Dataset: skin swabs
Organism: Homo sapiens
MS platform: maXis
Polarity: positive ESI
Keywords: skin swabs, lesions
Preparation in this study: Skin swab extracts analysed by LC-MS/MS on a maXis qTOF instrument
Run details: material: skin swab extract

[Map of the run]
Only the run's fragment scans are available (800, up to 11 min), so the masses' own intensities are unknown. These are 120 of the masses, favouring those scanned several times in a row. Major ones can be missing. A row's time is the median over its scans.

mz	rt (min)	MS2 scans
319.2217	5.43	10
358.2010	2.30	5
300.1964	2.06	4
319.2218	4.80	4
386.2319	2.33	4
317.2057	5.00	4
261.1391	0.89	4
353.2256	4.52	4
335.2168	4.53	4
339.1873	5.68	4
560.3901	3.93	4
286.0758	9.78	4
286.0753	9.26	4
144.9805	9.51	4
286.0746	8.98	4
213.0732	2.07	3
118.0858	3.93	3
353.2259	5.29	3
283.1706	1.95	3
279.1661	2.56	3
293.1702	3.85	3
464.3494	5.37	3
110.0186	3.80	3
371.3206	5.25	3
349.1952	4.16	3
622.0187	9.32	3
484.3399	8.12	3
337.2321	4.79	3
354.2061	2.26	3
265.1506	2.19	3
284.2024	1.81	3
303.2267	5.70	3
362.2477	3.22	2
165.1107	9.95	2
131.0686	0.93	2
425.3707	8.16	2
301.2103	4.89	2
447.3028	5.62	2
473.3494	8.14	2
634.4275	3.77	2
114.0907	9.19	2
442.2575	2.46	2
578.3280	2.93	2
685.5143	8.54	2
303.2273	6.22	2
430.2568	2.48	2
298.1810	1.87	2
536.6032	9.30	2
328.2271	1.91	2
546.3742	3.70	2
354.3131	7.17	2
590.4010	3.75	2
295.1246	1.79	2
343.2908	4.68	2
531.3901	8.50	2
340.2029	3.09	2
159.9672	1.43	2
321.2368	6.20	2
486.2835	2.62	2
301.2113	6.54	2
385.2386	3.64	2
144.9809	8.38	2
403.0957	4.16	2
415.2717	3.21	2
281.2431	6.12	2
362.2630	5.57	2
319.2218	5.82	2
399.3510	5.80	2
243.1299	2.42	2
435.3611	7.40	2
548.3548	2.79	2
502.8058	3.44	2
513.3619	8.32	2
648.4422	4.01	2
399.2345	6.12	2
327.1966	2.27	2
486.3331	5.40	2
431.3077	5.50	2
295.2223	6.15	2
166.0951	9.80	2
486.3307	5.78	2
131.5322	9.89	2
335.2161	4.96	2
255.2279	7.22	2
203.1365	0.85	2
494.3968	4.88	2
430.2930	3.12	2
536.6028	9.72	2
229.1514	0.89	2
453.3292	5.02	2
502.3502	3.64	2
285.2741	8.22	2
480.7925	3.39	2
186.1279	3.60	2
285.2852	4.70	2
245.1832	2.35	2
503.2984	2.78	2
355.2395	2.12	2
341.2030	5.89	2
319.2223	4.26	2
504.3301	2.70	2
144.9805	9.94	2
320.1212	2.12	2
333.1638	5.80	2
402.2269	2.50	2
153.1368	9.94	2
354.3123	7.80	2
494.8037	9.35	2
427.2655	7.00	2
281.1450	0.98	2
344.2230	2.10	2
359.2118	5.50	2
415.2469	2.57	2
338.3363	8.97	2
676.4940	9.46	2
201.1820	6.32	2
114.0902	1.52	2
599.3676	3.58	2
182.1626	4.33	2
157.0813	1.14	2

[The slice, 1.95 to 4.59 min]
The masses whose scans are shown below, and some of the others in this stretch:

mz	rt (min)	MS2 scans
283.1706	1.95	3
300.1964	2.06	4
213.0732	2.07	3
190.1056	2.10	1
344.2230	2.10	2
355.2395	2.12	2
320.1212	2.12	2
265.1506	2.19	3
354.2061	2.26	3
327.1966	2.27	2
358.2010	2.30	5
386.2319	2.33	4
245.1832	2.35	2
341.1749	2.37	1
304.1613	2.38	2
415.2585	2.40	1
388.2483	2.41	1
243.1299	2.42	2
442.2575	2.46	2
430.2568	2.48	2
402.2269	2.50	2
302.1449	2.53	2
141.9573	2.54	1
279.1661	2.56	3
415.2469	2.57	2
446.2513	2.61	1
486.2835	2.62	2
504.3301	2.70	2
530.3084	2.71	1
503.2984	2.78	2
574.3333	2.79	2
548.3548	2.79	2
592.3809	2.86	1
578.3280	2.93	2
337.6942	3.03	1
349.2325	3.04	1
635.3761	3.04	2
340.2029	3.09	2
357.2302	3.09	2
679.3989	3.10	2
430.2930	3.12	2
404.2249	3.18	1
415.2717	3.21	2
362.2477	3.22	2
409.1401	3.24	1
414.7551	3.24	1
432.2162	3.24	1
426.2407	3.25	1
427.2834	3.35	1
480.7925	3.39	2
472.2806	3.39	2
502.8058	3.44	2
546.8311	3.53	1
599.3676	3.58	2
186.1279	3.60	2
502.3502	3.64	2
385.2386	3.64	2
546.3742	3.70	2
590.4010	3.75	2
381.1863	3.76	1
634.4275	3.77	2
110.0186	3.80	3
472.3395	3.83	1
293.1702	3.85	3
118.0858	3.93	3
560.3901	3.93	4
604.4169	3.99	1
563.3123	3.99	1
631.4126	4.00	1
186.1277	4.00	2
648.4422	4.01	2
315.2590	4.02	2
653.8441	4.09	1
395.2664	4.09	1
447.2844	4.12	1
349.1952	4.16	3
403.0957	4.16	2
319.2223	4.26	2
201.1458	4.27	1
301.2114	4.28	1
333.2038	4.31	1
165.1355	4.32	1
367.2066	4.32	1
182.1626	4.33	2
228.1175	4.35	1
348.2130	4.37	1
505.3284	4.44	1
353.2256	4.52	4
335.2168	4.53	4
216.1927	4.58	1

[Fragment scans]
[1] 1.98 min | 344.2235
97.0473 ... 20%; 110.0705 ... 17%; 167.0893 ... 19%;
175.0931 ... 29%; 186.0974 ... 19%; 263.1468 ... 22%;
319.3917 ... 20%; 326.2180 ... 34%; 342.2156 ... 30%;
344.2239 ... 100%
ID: Ion formula probably C14H34NO8+. A better scan would help confirm this.

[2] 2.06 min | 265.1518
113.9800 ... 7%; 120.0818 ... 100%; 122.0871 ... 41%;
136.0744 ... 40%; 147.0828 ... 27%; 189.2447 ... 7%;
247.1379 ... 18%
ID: [M+H]+ of C14H20N2O3; probably Phenylalanylvaline, CC(C)C(NC(=O)C(N)Cc1ccccc1)C(=O)O or a near isomer. Likely class: Carboxylic acids and derivatives. A better scan would help confirm this.
Assigned peaks:
136.0744 = C8H10NO+
120.0818 = C8H10N+

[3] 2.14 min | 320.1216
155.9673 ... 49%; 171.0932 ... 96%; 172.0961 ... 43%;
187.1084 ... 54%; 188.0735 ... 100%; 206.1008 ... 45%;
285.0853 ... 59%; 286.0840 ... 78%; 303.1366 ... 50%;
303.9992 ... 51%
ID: Ion formula probably C15H18N3O5+.
Assigned peaks:
286.0840 = C14H12N3O4+
285.0853 = C15H13N2O4+ (H2O + NH3 lost)
171.0932 = C11H11N2+
Ranked candidates for C15H17N3O5 [M+H]+:
aspartyltryptophan, NC(CC(=O)O)C(=O)NC(Cc1c[nH]c2ccccc12)C(=O)O 39%
Tryptophyl-Aspartate, NC(Cc1c[nH]c2ccccc12)C(=O)NC(CC(=O)O)C(=O)O 6%
other 55%

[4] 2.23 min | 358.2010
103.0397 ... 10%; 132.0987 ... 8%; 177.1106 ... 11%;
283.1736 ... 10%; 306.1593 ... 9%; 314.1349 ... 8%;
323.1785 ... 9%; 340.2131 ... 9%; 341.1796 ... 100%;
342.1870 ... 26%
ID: Ion formula probably C21H28NO4+. A better scan would help confirm this.

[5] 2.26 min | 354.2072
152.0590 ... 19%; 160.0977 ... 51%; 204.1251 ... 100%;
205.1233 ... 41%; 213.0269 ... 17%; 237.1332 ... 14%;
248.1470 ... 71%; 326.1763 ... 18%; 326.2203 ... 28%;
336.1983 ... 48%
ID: Neutral losses: H2O to 336.1983, C2H4 to 326.1763. Formula: undetermined. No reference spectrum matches.

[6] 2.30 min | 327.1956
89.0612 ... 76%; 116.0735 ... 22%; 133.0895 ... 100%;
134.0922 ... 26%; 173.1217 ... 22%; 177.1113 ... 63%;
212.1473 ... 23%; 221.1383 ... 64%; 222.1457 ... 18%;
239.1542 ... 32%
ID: Ion formula probably C18H31O3S+. A better scan would help confirm this.

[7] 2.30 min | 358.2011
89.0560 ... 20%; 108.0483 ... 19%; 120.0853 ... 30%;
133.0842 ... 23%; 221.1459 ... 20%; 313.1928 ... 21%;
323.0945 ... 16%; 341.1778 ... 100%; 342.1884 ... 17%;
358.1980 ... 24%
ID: Ion formula probably C21H28NO4+. A better scan would help confirm this.

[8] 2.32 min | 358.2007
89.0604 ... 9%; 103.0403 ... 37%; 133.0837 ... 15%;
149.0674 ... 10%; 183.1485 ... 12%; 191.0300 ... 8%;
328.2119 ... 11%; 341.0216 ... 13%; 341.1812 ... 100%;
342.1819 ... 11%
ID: Ion formula probably C21H28NO4+. A better scan would help confirm this. Much of the strong signal is not assigned to this ion.

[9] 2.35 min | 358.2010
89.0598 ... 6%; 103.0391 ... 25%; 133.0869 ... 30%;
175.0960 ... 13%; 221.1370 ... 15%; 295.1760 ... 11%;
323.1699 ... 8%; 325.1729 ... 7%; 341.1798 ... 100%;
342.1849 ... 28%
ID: Ion formula probably C21H28NO4+. A better scan would help confirm this.

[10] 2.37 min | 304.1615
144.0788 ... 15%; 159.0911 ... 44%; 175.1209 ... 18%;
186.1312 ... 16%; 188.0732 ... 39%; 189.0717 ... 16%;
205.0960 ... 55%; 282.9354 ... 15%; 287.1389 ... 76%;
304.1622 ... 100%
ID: Ion formula probably C16H22N3O3+. A better scan would help confirm this.
Assigned peaks:
304.1622 = C16H22N3O3+ (precursor)
287.1389 = C16H19N2O3+ (NH3 lost)
205.0960 = C11H13N2O2+ (C5H9NO lost)
189.0717 = C15H9+
175.1209 = C11H15N2+
159.0911 = C10H11N2+
144.0788 = C10H10N+

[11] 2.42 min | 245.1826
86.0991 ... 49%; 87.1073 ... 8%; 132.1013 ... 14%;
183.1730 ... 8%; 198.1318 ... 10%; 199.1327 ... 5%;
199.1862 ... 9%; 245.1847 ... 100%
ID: Composition C12H25N2O3+; not identified further. A better scan would help confirm this.

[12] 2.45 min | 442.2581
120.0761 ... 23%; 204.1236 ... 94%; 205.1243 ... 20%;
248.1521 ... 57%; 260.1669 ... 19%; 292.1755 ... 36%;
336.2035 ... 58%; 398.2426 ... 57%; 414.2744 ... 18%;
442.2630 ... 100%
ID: Formula candidates: C19H41NO8P+, score 0.12. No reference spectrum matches.

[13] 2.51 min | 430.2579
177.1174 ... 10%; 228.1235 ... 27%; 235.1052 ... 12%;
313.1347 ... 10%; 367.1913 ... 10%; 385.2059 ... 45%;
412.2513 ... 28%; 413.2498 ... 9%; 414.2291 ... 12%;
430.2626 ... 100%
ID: Formula: undetermined. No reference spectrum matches.

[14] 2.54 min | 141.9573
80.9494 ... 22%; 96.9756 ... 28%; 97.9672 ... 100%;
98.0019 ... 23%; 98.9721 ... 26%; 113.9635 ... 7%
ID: Reads as inorganic or metal-containing ion.

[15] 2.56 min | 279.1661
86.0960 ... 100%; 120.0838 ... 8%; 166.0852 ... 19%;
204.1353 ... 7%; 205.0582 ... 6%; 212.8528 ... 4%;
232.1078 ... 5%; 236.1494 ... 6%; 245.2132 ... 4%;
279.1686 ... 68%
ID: [M+H]+ of C15H22N2O3; probably H-Ile-Phe, CCC(C)C(N)C(=O)NC(Cc1ccccc1)C(=O)O or a near isomer.
Assigned peaks:
279.1686 = C15H23N2O3+ (precursor)
166.0852 = C9H12NO2+
86.0960 = C5H12N+
Ranked candidates for C15H22N2O3 [M+H]+:
H-Ile-Phe, CCC(C)C(N)C(=O)NC(Cc1ccccc1)C(=O)O 34%
H-Leu-Phe-OH, CC(C)CC(N)C(=O)NC(Cc1ccccc1)C(=O)O 22%
other 44%

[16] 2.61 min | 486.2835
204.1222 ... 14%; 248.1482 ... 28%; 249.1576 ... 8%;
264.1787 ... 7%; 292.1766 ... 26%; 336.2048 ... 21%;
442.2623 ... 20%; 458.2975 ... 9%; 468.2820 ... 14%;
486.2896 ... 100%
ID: Formula: undetermined. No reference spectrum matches.

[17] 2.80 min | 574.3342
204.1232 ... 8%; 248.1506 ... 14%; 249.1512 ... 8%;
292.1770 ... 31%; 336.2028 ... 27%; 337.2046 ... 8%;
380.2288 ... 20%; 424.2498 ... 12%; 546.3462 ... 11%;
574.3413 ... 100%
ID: Formula candidates: C32H48NO8+, score 0.13. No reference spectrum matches.

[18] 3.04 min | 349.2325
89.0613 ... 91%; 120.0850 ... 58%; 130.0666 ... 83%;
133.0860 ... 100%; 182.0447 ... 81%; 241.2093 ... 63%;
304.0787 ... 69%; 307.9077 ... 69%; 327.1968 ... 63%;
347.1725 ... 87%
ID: Small ions: 89.0613 C4H9O2+. Possible markers: 89.0613 (polyethylene glycol unit). Formula: undetermined. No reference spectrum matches.

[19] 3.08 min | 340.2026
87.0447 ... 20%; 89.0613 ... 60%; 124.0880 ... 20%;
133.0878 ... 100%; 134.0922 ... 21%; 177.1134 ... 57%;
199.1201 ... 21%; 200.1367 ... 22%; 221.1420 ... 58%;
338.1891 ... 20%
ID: Small ions: 89.0613 C4H9O2+, 87.0447 C4H7O2+. Possible markers: 89.0613 (polyethylene glycol unit). Formula: undetermined. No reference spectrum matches.

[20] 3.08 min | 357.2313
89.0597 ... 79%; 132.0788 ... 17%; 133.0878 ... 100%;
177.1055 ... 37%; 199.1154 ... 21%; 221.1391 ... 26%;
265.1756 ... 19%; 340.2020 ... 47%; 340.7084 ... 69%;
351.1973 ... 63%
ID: Neutral losses: NH3 to 340.2020. Small ions: 89.0597 C4H9O2+. Possible markers: 89.0597 (polyethylene glycol unit). Formula: undetermined. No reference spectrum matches.

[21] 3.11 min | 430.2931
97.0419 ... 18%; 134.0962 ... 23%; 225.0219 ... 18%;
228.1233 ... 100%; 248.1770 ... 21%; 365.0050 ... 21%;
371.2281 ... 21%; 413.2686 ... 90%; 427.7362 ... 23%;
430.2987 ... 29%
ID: Neutral losses: NH3 to 413.2686. Formula candidates: C21H40N3O6+, score 0.20. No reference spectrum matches.

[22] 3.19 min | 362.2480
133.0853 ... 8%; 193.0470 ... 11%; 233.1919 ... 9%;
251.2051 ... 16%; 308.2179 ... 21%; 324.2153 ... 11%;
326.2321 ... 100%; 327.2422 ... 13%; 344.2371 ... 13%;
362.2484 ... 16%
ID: Neutral losses: H2O to 344.2371, 3 H2O to 308.2179. Formula: undetermined. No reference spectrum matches.

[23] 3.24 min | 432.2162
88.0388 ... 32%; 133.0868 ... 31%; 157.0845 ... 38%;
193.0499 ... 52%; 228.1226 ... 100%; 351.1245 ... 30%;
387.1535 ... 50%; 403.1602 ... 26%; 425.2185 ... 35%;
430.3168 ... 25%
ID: Small ions: 88.0388 C3H6NO2+. Formula: undetermined. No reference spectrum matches.

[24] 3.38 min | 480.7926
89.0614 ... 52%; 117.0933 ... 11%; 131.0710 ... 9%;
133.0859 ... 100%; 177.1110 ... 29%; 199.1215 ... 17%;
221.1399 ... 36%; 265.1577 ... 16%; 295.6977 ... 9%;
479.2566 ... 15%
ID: Small ions: 89.0614 C4H9O2+. Possible markers: 89.0614 (polyethylene glycol unit). Formula: undetermined. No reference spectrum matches.

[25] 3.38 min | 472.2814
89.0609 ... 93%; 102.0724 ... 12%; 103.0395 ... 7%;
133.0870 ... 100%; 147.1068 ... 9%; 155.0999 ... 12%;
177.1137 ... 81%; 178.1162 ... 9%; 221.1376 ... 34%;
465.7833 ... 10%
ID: Small ions: 89.0609 C4H9O2+. Possible markers: 89.0609 (polyethylene glycol unit). Formula: undetermined. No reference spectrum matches.

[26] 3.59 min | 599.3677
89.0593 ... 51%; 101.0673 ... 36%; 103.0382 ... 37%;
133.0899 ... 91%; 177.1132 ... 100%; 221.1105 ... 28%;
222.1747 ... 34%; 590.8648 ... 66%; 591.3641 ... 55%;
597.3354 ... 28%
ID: Small ions: 103.0382 C4H7O3+, 89.0593 C4H9O2+. Possible markers: 89.0593 (polyethylene glycol unit). Formula: undetermined. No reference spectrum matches.

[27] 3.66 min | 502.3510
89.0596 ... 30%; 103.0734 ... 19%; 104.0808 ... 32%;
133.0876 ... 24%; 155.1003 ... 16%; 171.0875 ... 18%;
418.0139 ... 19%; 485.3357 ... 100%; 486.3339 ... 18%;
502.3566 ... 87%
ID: Small ions: 104.0808 C3H10N3O+, 89.0596 C4H9O2+. Possible markers: 89.0596 (polyethylene glycol unit). Formula: undetermined. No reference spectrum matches.

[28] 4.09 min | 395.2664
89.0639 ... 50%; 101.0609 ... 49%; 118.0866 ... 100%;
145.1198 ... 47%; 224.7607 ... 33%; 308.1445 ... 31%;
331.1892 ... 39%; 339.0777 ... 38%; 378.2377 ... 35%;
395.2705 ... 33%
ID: Neutral losses: NH3 to 378.2377. Small ions: 118.0866 C5H12NO2+. Formula: undetermined. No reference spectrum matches.

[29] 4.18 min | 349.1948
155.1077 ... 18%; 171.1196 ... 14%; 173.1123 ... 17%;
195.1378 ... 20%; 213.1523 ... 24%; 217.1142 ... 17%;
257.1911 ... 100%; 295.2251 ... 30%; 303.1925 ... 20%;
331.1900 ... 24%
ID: Formula: undetermined. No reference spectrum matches.

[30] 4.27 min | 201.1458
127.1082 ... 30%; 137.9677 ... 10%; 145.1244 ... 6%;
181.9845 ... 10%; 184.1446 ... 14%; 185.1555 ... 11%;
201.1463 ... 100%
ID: Composition C11H21O3+; not identified further. A better scan would help confirm this.

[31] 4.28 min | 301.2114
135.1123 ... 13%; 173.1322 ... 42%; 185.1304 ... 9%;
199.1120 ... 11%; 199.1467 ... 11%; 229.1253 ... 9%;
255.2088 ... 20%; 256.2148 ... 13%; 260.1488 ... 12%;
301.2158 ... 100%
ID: Formula candidates: C15H29N2O4+, score 0.37. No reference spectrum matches.

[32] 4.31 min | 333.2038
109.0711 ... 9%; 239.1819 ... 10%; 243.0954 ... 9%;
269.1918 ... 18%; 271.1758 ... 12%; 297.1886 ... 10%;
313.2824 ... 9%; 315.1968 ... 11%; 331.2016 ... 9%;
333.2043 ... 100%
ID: Ion formula probably C20H29O4+.

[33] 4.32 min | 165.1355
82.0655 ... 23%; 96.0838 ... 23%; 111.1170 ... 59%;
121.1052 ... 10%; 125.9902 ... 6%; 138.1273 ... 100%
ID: Small ions: 111.1170 C8H15+. Formula: undetermined. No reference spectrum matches.

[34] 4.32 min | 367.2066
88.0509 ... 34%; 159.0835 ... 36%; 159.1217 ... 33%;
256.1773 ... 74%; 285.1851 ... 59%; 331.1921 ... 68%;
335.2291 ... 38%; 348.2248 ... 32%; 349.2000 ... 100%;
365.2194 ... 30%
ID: Ion formula probably C20H31O6+. A better scan would help confirm this.

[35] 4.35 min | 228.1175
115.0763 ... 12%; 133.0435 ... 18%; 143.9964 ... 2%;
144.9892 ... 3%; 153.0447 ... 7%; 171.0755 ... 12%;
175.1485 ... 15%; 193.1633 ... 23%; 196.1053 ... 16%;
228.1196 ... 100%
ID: Composition C9H19NNaO4+; not identified further. Another ion of the same compound would help confirm this.

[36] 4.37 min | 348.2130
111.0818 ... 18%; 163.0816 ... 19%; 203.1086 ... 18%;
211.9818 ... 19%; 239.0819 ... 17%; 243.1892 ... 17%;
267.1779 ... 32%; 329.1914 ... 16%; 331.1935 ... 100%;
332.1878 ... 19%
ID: Ion formula probably C20H30NO4+. A better scan would help confirm this.

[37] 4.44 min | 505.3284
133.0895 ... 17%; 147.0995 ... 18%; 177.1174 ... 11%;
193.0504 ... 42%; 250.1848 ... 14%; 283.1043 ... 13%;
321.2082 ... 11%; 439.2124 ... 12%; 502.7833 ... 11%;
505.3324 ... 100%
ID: Ion formula probably C24H50NaO9+. Another ion of the same compound would help confirm this.

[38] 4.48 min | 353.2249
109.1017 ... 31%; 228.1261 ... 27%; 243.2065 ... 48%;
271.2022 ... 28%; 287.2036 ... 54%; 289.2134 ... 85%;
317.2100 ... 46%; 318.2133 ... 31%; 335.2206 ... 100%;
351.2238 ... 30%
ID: Ion formula probably C20H31O5+. The selected precursor is its M+2 isotope peak.

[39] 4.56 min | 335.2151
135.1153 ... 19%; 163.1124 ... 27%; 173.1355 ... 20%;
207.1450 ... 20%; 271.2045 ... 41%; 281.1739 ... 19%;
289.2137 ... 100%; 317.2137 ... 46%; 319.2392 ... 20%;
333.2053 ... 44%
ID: Formula: undetermined. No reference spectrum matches.

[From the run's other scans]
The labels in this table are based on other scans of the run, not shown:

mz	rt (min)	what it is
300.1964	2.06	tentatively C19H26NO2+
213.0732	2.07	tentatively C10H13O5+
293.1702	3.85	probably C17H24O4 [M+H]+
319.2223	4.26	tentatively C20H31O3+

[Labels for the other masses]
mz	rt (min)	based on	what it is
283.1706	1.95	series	likely a PEG-type polymer or detergent, one of a series 44.026 Da apart in neutral mass
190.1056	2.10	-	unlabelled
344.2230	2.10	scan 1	tentatively C14H34NO8+
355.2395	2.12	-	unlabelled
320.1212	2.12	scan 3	tentatively C15H18N3O5+
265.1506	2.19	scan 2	likely Phenylalanylvaline or an isomer, C14H20N2O3 [M+H]+
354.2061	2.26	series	likely a PEG-type polymer or detergent, one of a series 44.026 Da apart in neutral mass
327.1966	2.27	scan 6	tentatively C18H31O3S+, in a PEG-type series, so probably a contaminant
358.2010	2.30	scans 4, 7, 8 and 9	tentatively C21H28NO4+, in a PEG-type series, so probably a contaminant
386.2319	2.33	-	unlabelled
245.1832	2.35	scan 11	probably C12H25N2O3+
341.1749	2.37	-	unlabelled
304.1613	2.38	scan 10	tentatively C16H22N3O3+
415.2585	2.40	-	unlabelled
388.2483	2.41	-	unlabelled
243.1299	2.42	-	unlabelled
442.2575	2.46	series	likely a PEG-type polymer or detergent, one of a series 44.026 Da apart in neutral mass
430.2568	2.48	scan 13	unlabelled
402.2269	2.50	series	likely a PEG-type polymer or detergent, one of a series 44.026 Da apart in neutral mass
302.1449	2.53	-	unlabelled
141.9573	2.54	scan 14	probably an inorganic or metal-containing ion
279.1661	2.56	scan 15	likely H-Ile-Phe or an isomer, C15H22N2O3 [M+H]+
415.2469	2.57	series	likely a PEG-type polymer or detergent, one of a series 44.026 Da apart in neutral mass
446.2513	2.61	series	likely a PEG-type polymer or detergent, one of a series 44.026 Da apart in neutral mass
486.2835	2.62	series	likely a PEG-type polymer or detergent, one of a series 44.026 Da apart in neutral mass
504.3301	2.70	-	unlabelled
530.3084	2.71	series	likely a PEG-type polymer or detergent, one of a series 44.026 Da apart in neutral mass
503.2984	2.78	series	likely a PEG-type polymer or detergent, one of a series 44.026 Da apart in neutral mass
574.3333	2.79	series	likely a PEG-type polymer or detergent, one of a series 44.026 Da apart in neutral mass
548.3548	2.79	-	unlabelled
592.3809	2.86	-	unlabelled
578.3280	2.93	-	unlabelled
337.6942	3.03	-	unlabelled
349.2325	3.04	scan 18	unlabelled
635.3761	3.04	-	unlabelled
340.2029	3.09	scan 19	unlabelled
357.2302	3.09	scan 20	unlabelled
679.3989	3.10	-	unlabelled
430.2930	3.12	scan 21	unlabelled
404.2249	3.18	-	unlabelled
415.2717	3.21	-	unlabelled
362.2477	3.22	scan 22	unlabelled
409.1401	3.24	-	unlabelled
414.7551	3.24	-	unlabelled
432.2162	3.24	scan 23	unlabelled
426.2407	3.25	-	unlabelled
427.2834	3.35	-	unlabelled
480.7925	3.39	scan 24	unlabelled
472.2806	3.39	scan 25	unlabelled
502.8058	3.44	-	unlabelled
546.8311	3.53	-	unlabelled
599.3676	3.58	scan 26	unlabelled
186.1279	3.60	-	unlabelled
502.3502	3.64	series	likely a PEG-type polymer or detergent, one of a series 44.026 Da apart in neutral mass
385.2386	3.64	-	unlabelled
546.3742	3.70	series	likely a PEG-type polymer or detergent, one of a series 44.026 Da apart in neutral mass
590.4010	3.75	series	likely a PEG-type polymer or detergent, one of a series 44.026 Da apart in neutral mass
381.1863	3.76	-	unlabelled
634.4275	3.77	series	likely a PEG-type polymer or detergent, one of a series 44.026 Da apart in neutral mass
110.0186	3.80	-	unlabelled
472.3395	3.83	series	likely a PEG-type polymer or detergent, one of a series 44.026 Da apart in neutral mass
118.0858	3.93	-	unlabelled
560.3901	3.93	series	likely a PEG-type polymer or detergent, one of a series 44.026 Da apart in neutral mass
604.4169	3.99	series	likely a PEG-type polymer or detergent, one of a series 44.026 Da apart in neutral mass
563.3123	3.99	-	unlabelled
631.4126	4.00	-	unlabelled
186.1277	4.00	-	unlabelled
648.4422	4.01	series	likely a PEG-type polymer or detergent, one of a series 44.026 Da apart in neutral mass
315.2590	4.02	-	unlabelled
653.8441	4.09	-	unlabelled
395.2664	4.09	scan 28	unlabelled
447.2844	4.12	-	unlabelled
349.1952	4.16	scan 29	unlabelled
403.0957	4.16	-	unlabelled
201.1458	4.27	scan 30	probably C11H21O3+
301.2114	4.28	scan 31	unlabelled
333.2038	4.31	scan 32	tentatively C20H29O4+
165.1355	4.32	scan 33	unlabelled
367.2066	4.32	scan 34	tentatively C20H31O6+
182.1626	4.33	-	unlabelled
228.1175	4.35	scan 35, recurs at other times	probably C9H19NNaO4+ (perhaps background, or a peak's tail)
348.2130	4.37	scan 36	tentatively C20H30NO4+
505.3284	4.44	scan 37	tentatively C24H50NaO9+
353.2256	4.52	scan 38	perhaps an isotope peak of C20H31O5+
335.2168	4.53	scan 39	unlabelled
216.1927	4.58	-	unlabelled